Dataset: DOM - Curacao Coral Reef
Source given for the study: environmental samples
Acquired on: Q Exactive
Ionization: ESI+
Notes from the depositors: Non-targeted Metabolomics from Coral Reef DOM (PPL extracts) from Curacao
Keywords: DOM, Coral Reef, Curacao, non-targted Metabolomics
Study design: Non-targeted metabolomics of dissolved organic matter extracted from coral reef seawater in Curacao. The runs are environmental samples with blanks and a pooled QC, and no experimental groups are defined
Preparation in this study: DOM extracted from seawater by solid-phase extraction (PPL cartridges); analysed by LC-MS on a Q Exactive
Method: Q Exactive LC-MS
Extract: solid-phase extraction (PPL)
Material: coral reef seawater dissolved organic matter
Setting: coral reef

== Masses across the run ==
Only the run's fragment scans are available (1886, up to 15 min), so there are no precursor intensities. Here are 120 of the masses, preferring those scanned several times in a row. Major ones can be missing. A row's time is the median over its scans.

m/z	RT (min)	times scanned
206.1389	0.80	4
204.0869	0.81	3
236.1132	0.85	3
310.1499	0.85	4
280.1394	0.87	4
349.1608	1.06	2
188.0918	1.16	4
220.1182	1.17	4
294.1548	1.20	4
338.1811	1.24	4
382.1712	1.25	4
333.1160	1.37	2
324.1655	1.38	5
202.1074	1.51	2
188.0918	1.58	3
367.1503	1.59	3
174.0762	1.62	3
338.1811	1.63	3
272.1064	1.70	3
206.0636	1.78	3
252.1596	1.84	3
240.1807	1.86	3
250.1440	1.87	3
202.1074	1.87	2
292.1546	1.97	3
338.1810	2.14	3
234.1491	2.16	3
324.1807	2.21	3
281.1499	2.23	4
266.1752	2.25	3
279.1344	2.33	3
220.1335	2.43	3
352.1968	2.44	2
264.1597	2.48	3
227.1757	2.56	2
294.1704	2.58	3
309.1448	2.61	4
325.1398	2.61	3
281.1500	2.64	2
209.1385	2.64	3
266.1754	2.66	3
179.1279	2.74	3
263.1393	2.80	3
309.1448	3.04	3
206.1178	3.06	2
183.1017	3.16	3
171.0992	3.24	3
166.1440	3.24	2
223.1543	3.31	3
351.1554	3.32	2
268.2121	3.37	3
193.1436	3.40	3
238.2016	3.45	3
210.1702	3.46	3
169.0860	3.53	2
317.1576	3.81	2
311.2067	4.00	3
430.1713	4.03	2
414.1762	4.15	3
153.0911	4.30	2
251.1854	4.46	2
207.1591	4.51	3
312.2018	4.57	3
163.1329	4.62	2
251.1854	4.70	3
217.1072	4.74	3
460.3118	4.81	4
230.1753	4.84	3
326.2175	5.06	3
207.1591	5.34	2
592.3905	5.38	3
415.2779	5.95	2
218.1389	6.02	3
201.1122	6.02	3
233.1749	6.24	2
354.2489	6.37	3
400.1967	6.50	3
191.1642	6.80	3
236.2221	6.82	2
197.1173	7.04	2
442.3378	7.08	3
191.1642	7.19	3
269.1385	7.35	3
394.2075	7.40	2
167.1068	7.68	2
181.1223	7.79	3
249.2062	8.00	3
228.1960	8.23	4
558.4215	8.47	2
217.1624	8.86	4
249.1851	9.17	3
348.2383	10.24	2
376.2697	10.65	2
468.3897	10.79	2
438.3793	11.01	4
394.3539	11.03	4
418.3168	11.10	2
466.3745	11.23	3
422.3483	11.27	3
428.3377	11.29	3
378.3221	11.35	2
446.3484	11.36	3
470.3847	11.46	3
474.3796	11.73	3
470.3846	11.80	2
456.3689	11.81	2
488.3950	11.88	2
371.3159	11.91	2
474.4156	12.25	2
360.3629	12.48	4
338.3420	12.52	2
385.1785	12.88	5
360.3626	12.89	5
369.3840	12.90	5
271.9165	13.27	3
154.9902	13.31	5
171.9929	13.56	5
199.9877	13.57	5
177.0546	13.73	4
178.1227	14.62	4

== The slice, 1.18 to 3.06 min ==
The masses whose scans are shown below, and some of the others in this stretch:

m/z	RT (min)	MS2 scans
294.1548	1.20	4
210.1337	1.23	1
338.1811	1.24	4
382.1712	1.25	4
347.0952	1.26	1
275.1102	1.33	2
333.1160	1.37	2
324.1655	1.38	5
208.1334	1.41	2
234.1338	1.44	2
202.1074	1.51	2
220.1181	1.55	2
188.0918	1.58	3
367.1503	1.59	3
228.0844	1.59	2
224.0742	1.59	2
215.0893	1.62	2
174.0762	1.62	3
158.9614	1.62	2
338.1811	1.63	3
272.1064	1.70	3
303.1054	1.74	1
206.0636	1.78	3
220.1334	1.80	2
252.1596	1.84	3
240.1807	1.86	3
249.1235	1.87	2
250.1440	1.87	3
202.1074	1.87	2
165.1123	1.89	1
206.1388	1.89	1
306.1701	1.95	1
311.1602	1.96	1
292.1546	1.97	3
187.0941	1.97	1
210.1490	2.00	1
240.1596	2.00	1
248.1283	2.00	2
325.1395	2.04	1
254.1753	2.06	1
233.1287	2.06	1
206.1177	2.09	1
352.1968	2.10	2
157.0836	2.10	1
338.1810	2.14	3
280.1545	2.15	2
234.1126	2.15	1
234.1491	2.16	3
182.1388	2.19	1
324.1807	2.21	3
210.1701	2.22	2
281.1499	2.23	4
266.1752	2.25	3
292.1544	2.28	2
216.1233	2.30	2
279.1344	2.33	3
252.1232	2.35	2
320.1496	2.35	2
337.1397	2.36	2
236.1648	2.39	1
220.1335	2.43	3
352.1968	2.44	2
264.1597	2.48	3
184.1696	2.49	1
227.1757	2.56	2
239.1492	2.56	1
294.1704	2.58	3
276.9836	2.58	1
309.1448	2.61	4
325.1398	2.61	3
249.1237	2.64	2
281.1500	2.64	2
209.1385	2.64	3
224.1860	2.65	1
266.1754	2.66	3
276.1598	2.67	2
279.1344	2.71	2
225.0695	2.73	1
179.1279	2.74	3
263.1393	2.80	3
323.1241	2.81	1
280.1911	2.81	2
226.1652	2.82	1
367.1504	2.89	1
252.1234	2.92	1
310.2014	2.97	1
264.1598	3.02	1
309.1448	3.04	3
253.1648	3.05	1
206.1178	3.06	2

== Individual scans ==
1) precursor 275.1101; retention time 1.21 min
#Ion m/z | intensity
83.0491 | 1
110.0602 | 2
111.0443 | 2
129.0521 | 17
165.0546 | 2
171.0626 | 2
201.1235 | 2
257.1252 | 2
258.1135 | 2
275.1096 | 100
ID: Losses from the precursor: C6H10O4 to 129.0521. By mass alone: 111.0443 C6H7O2+, 110.0602 C6H8NO+, 83.0491 C5H7O+. Candidate ion formulas, none certain: C10H20NaO7+, score 0.18. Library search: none.

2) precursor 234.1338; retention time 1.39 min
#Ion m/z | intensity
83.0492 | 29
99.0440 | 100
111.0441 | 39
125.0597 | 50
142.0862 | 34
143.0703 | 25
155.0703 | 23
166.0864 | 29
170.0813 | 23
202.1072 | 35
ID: Tentatively N-(4-hydroxy-2,5-dimethoxy-6-methyloxan-3-yl)acetamide, COC1OC(C)C(OC)C(O)C1NC(C)=O or a related isomer (C10H19NO5, [M+H]+).
Peak formulas, by exact mass:
83.0492: C5H7O+
99.0440: C5H7O2+
111.0441: C6H7O2+
125.0597: C7H9O2+
142.0862: C7H12NO2+ (loss of C3H8O3)
143.0703: C7H11O3+ (loss of C3H9NO2)
155.0703: C8H11O3+
166.0864: C9H12NO2+
170.0813: C8H12NO3+
202.1072: C9H16NO4+ (loss of CH4O)

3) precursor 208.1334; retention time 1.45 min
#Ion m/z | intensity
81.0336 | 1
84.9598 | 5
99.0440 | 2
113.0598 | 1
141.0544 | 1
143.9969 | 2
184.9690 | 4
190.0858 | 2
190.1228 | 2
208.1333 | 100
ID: Tentative composition C12H18NO2+. This scan alone may not settle the call.

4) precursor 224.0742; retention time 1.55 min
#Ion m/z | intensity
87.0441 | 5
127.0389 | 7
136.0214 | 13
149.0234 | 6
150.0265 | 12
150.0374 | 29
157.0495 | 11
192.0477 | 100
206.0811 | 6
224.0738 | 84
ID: Losses from the precursor: CH4O to 192.0477. Candidate ion formulas, none certain: C11H14NO2S+, score 0.86. If right, neutral C11H13NO2S, [M+H]+. Assuming C11H14NO2S+: assigned ions: 192.0477 C10H10NOS+, 150.0374 C8H8NS+, 136.0214 C7H6NS+, 87.0441 C4H7O2+. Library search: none.

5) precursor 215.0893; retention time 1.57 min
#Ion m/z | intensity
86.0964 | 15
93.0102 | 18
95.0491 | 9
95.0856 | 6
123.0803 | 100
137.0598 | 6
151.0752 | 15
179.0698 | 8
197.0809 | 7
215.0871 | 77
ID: By mass alone: 123.0803 C8H11O+. No formula scored well. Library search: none.

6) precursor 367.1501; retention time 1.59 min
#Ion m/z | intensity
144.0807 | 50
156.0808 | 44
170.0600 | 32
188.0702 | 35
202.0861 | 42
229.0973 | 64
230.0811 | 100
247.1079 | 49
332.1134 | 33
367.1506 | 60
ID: Losses from the precursor: H2O + NH3 to 332.1134. Candidate ion formulas, none certain: C17H23N2O7+, score 0.92. If right, neutral C17H22N2O7, [M+H]+. Assuming C17H23N2O7+: fragment formulas: 332.1134 C17H18NO6+, 247.1079 C13H15N2O3+, 230.0811 C13H12NO3+, 229.0973 C13H13N2O2+, 202.0861 C12H12NO2+, 188.0702 C11H10NO2+, 170.0600 C11H8NO+, 156.0808 C11H10N+, 144.0807 C10H10N+. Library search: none.

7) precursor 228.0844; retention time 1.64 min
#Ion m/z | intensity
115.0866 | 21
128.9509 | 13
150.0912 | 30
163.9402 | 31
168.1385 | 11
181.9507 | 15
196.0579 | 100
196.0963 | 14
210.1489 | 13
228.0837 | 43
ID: C8H15NNaO5+; most likely C8H15NO5 as [M+Na]+. No structure assigned.

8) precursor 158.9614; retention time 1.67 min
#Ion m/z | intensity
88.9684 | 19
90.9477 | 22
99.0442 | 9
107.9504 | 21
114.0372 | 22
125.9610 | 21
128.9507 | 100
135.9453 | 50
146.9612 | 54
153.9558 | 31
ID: Reads as salt cluster ion.

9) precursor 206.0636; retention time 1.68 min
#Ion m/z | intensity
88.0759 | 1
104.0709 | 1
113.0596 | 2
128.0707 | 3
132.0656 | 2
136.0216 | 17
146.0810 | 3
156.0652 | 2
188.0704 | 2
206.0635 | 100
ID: By mass alone: 104.0709 C4H10NO2+. Candidate ion formulas, none certain: C11H12NOS+, score 0.12. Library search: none.

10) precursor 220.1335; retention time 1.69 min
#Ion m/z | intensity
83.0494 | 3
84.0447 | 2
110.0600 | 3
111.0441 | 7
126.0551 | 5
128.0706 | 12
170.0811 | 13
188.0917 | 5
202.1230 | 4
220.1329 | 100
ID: C13H18NO2+; most likely C13H17NO2 as [M+H]+. No structure assigned.
Peak formulas, by exact mass:
83.0494: C5H7O+
84.0447: C4H6NO+
110.0600: C6H8NO+
111.0441: C6H7O2+
126.0551: C6H8NO2+ (loss of C7H10)
128.0706: C6H10NO2+ (loss of C7H8)
202.1230: C13H16NO+ (loss of H2O)
220.1329: C13H18NO2+ (precursor)

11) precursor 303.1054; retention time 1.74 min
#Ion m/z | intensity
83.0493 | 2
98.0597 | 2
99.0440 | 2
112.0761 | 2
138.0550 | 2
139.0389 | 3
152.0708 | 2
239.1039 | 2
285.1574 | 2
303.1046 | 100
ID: Tentative composition C11H20NaO8+. This ion alone may not settle the call.

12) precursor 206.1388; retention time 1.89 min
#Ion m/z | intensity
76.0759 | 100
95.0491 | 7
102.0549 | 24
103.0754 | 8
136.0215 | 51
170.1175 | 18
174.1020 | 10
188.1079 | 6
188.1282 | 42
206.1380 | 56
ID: [M+H]+ of C9H19NO4, probably Dexpanthenol, CC(C)(CO)C(O)C(=O)NCCCO. Class: Fatty Acyls.
Peak formulas, by exact mass:
76.0759: C3H10NO+
95.0491: C6H7O+
102.0549: C4H8NO2+ (piece *C(=O)NCCCO)
103.0754: C5H11O2+ (piece *C(O)C(C)(C)CO)
170.1175: C9H16NO2+ (loss of 2 H2O)
188.1282: C9H18NO3+ (loss of H2O)
206.1380: C9H20NO4+ (precursor)
Chance of each structure for C9H19NO4 [M+H]+:
Dexpanthenol, CC(C)(CO)C(O)C(=O)NCCCO (81%)
none of these (19%)

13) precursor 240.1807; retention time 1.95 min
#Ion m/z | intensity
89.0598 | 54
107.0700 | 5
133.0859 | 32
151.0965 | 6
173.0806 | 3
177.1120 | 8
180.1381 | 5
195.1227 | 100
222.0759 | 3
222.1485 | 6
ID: C10H26NO5+; most likely C10H22O5 as [M+NH4]+. No structure assigned. Class: Organooxygen compounds.
Peak formulas, by exact mass:
89.0598: C4H9O2+
107.0700: C4H11O3+
151.0965: C6H15O4+ (loss of C4H11NO)
177.1120: C8H17O4+
195.1227: C8H19O5+ (loss of C2H7N)
Chance of each structure for C10H22O5 [M+NH4]+:
3,6,9,12-Tetraoxatetradecan-1-ol, CCOCCOCCOCCOCCO (43%)
none of these (57%)

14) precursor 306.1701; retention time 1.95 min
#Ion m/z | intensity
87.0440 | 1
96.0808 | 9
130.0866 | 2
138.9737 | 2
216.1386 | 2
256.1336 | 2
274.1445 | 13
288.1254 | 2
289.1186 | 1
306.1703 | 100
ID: Ion formula C17H24NO4+; adduct and structure open.
Peak formulas, by exact mass:
87.0440: C4H7O2+
96.0808: C6H10N+
130.0866: C6H12NO2+
216.1386: C14H18NO+ (loss of C3H6O3)
256.1336: C16H18NO2+
274.1445: C16H20NO3+ (loss of CH4O)
306.1703: C17H24NO4+ (precursor)
Chance of each structure for C17H23NO4 [M+H]+:
COC1CC=C2CCN3CCCC4(O)COC(=O)C=C4C23C1 (19%)
COC1CC=C2CCN3CCCC4(CO)OC(=O)C=C4C23C1 (6%)
none of these (75%)

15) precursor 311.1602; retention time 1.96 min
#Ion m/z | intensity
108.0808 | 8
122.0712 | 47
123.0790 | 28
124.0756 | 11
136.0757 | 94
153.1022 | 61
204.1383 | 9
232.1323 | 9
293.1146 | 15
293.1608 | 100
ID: Reads as metal adduct ion.

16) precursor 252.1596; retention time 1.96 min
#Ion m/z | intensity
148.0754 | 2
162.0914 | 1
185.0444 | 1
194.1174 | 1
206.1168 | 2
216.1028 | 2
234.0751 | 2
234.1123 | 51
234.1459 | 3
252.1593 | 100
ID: Ion formula C14H22NO3+; adduct and structure open. This ion alone may not settle the call.

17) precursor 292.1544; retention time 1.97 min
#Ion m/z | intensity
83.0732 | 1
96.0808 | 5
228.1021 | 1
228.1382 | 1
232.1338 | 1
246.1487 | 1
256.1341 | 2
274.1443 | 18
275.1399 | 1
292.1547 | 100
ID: C16H22NO4+; most likely C16H21NO4 as [M+H]+. No structure assigned.
Peak formulas, by exact mass:
96.0808: C6H10N+
228.1021: C14H14NO2+
228.1382: C15H18NO+ (loss of CH2O2 + H2O)
232.1338: C14H18NO2+ (loss of C2H4O2)
246.1487: C15H20NO2+ (loss of CH2O2)
256.1341: C16H18NO2+ (loss of 2 H2O)
274.1443: C16H20NO3+ (loss of H2O)
292.1547: C16H22NO4+ (precursor)
Chance of each structure for C16H21NO4 [M+H]+:
O=C1CC2CC3C(=O)C4(O)N5CCCC13C4(C2)C(O)CC5 (18%)
O=C1C=C2C(O)(CCCN3CCC4=CCC(O)CC423)CO1 (12%)
none of these (70%)

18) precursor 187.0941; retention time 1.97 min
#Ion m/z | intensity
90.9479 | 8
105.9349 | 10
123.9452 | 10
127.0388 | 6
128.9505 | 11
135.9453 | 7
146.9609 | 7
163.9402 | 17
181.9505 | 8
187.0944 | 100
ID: Ion formula C7H16NaO4+; adduct and structure open. This ion alone may not settle the call.

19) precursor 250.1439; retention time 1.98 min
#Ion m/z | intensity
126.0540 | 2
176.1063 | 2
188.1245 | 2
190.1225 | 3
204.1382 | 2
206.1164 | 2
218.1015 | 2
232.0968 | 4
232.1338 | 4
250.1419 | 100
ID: Losses from the precursor: H2O to 232.1338, CH2O2 to 204.1382, C2H4O2 to 190.1225. No formula scored well. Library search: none.

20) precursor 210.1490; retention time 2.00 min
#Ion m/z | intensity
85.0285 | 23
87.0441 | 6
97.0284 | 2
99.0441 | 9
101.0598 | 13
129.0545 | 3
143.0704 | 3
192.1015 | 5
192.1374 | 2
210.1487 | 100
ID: Ion formula C12H20NO2+; adduct and structure open.
Peak formulas, by exact mass:
85.0285: C4H5O2+
87.0441: C4H7O2+
97.0284: C5H5O2+
99.0441: C5H7O2+
101.0598: C5H9O2+
192.1374: C12H18NO+ (loss of H2O)
210.1487: C12H20NO2+ (precursor)

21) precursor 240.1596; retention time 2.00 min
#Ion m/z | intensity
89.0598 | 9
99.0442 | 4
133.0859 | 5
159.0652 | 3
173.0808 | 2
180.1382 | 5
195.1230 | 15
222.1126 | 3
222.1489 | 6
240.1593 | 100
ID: Tentative composition C13H22NO3+. This scan alone may not settle the call.
Peak formulas, by exact mass:
99.0442: C5H7O2+
180.1382: C11H18NO+ (loss of C2H4O2)
222.1489: C13H20NO2+ (loss of H2O)
240.1593: C13H22NO3+ (precursor)

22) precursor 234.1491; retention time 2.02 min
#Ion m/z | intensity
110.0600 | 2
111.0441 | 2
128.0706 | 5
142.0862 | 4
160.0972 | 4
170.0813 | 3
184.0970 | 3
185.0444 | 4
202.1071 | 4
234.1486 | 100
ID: Ion formula C14H20NO2+; adduct and structure open. This scan alone may not settle the call.

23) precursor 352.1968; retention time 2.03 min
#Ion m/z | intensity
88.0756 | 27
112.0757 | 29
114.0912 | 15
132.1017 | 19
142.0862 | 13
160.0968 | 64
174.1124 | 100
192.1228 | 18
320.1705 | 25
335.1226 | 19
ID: C15H30NO8+; most likely C15H29NO8 as [M+H]+. No structure assigned.
Peak formulas, by exact mass:
88.0756: C4H10NO+
112.0757: C6H10NO+
114.0912: C6H12NO+
132.1017: C6H14NO2+
142.0862: C7H12NO2+
160.0968: C7H14NO3+
174.1124: C8H16NO3+
192.1228: C8H18NO4+
320.1705: C14H26NO7+ (loss of CH4O)

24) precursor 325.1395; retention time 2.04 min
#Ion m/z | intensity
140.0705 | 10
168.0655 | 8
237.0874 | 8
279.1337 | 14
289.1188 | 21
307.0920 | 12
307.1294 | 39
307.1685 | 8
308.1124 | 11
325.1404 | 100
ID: C15H21N2O6+; most likely C15H20N2O6 as [M+H]+. No structure assigned.
Peak formulas, by exact mass:
140.0705: C7H10NO2+
168.0655: C8H10NO3+
237.0874: C11H13N2O4+ (loss of C4H8O2)
279.1337: C14H19N2O4+ (loss of CH2O2)
289.1188: C15H17N2O4+ (loss of 2 H2O)
307.1294: C15H19N2O5+ (loss of H2O)
308.1124: C15H18NO6+ (loss of NH3)
325.1404: C15H21N2O6+ (precursor)

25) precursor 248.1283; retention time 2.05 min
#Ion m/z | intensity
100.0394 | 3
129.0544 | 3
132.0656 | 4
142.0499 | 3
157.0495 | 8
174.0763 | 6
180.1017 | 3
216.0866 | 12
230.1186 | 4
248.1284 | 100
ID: Tentative composition C14H18NO3+.

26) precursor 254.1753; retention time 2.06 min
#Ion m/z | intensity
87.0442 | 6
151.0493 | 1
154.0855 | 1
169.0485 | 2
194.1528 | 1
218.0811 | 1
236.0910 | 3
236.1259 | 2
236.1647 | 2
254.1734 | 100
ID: Losses from the precursor: H2O to 236.1647, C2H4O2 to 194.1528. By mass alone: 87.0442 C4H7O2+. No formula scored well. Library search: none.

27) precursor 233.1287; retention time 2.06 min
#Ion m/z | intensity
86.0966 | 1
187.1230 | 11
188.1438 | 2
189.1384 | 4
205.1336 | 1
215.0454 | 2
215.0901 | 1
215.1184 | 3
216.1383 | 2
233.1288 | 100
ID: C13H17N2O2+; most likely C13H16N2O2 as [M+H]+. No structure assigned.
Peak formulas, by exact mass:
86.0966: C5H12N+
187.1230: C12H15N2+ (loss of CH2O2)
189.1384: C12H17N2+ (loss of CO2)
205.1336: C12H17N2O+ (loss of CO)
215.1184: C13H15N2O+ (loss of H2O)
233.1288: C13H17N2O2+ (precursor)

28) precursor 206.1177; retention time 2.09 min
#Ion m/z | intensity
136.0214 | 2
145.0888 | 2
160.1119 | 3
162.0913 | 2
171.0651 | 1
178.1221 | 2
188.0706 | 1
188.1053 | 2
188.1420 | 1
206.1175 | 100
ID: Ion formula C12H16NO2+; adduct and structure open.
Peak formulas, by exact mass:
145.0888: C10H11N+•
160.1119: C11H14N+ (loss of CH2O2)
162.0913: C10H12NO+ (loss of C2H4O)
178.1221: C11H16NO+ (loss of CO)
206.1175: C12H16NO2+ (precursor)

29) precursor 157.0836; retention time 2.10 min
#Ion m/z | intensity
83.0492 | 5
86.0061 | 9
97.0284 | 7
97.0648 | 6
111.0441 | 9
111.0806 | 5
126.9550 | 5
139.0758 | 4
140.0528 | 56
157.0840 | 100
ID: Tentative composition C6H14NaO3+. This ion alone may not settle the call.

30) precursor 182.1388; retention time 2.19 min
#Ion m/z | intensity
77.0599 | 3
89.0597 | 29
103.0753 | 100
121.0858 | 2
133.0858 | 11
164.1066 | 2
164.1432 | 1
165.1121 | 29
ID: [M+NH4]+ of C7H16O4, probably Triethylene glycol monomethyl ether, COCCOCCOCCO. Class: Organooxygen compounds.
Peak formulas, by exact mass:
89.0597: C4H9O2+
103.0753: C5H11O2+ (piece *CCOCCOC)
133.0858: C6H13O3+
165.1121: C7H17O4+ (loss of NH3)
Chance of each structure for C7H16O4 [M+NH4]+:
Triethylene glycol monomethyl ether, COCCOCCOCCO (80%)
none of these (20%)

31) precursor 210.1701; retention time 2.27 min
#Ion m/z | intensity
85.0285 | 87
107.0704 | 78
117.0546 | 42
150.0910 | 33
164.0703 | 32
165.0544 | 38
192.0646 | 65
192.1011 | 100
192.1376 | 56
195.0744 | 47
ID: Tentative composition C9H24NO4+. This spectrum alone may not be enough to confirm it.

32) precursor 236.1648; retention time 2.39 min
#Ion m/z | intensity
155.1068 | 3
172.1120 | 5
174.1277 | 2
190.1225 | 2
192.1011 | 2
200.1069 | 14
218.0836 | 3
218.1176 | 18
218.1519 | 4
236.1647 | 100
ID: Tentative composition C14H22NO2+.

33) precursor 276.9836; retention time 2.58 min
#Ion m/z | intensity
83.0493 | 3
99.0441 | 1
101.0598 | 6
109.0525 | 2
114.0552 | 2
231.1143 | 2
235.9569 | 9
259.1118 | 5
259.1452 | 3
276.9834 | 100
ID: No formula scored well. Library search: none.

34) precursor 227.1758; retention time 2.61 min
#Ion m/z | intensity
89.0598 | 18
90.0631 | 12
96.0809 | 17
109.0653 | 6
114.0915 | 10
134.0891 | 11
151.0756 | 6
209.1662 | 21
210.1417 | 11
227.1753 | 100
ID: Tentative composition C12H23N2O2+. This scan alone may not settle the call.
Peak formulas, by exact mass:
96.0809: C6H10N+
109.0653: C7H9O+
114.0915: C6H12NO+
227.1753: C12H23N2O2+ (precursor)

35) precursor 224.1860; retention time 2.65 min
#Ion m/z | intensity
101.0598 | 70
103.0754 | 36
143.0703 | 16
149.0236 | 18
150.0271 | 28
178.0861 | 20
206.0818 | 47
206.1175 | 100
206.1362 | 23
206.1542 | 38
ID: Tentative composition C10H26NO4+. This spectrum alone may not be enough to confirm it.

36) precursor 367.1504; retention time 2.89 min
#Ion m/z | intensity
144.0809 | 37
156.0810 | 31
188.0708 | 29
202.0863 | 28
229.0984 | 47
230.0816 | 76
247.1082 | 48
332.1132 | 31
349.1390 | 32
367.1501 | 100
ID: Losses from the precursor: H2O to 349.1390, H2O + NH3 to 332.1132. By mass alone: 156.0810 C11H10N+, 144.0809 C10H10N+. No formula scored well. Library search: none.

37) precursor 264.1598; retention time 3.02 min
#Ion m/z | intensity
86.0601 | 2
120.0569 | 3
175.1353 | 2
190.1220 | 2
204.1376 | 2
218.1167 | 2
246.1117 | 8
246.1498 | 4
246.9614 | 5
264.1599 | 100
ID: C15H22NO3+; most likely C15H21NO3 as [M+H]+. No structure assigned.
Peak formulas, by exact mass:
86.0601: C4H8NO+
120.0569: C8H8O+•
175.1353: C12H17N+•
190.1220: C12H16NO+ (loss of C3H6O2)
204.1376: C13H18NO+ (loss of C2H4O2)
218.1167: C13H16NO2+ (loss of C2H6O)
246.1498: C15H20NO2+ (loss of H2O)
264.1599: C15H22NO3+ (precursor)

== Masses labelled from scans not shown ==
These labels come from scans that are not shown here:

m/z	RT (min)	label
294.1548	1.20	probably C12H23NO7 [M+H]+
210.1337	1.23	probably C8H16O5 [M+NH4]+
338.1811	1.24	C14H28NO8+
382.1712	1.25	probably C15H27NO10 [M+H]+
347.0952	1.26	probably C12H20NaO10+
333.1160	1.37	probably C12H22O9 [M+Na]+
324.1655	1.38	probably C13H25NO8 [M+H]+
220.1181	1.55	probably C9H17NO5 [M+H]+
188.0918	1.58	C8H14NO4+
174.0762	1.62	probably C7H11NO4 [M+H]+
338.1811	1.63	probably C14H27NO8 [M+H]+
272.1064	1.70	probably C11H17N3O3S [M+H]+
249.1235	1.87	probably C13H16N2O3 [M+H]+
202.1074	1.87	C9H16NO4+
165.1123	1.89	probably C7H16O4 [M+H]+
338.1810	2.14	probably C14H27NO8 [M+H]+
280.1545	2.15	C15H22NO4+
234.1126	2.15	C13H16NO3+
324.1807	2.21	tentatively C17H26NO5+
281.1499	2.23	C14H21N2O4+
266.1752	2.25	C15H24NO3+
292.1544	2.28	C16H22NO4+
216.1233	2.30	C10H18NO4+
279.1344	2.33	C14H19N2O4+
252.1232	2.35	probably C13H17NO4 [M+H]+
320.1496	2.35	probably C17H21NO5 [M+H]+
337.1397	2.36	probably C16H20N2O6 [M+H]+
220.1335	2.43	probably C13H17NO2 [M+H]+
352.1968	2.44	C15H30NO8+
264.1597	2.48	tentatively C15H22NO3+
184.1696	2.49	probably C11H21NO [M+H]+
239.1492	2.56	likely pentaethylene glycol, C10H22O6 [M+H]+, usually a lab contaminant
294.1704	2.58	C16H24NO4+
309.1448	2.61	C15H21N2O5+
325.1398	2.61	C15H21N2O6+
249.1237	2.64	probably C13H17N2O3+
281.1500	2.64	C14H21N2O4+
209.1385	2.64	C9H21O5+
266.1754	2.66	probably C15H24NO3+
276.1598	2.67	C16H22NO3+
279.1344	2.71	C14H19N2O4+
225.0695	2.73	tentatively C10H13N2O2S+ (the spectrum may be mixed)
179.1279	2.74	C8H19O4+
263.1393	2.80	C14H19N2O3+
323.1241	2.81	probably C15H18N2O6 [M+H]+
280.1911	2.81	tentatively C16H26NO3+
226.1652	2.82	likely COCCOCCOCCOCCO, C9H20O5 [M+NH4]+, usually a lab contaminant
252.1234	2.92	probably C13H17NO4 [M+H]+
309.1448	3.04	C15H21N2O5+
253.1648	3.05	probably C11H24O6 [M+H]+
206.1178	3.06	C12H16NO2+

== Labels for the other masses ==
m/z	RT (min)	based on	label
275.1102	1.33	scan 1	unknown
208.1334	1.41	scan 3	tentatively C12H18NO2+
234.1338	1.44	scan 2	tentatively N-(4-hydroxy-2,5-dimethoxy-6-methyloxan-3-yl)acetamide or an isomer, C10H19NO5 [M+H]+
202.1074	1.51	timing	probably [M+H-H2O]+ of the molecule that gives 220.1181 (C9H17NO5)
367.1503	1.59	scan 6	unknown
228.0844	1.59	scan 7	probably C8H15NO5 [M+Na]+
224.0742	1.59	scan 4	unknown
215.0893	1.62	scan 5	unknown
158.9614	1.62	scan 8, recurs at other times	probably a salt cluster ion (perhaps background, or a peak's tail)
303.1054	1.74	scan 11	tentatively C11H20NaO8+
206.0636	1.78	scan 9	unknown
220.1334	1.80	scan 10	probably C13H17NO2 [M+H]+
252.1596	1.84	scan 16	probably C14H22NO3+
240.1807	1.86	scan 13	probably C10H22O5 [M+NH4]+
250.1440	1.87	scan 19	unknown
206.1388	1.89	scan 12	likely Dexpanthenol, C9H19NO4 [M+H]+
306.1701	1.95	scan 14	C17H24NO4+
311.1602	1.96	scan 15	probably a metal adduct ion
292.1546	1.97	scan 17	probably C16H21NO4 [M+H]+
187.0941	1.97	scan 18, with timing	probably [M+Na]+ of the molecule that gives 165.1123 (C7H16O4)
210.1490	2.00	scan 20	C12H20NO2+
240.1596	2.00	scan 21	tentatively C13H22NO3+
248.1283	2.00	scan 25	tentatively C14H18NO3+
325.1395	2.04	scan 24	probably C15H20N2O6 [M+H]+
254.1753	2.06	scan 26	unknown
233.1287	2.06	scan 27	probably C13H16N2O2 [M+H]+
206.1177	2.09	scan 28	C12H16NO2+
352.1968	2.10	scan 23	probably C15H29NO8 [M+H]+
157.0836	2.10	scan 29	tentatively C6H14NaO3+
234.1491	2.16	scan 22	probably C14H20NO2+
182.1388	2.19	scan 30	likely Triethylene glycol monomethyl ether, C7H16O4 [M+NH4]+, usually a lab contaminant
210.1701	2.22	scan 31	tentatively C9H24NO4+
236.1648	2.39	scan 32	tentatively C14H22NO2+
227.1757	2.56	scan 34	tentatively C12H23N2O2+
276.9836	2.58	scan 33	unknown
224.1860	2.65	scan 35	tentatively C10H26NO4+
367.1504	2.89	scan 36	unknown
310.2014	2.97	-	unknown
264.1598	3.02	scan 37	probably C15H21NO3 [M+H]+

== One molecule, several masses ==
- At 1.55 min, 2 masses probably come from one molecule, C9H17NO5: 220.1181 [M+H]+ and 202.1074 [M+H-H2O]+.
- At 1.89 min, 2 masses probably come from one molecule, C7H16O4: 165.1123 [M+H]+ and 187.0941 [M+Na]+.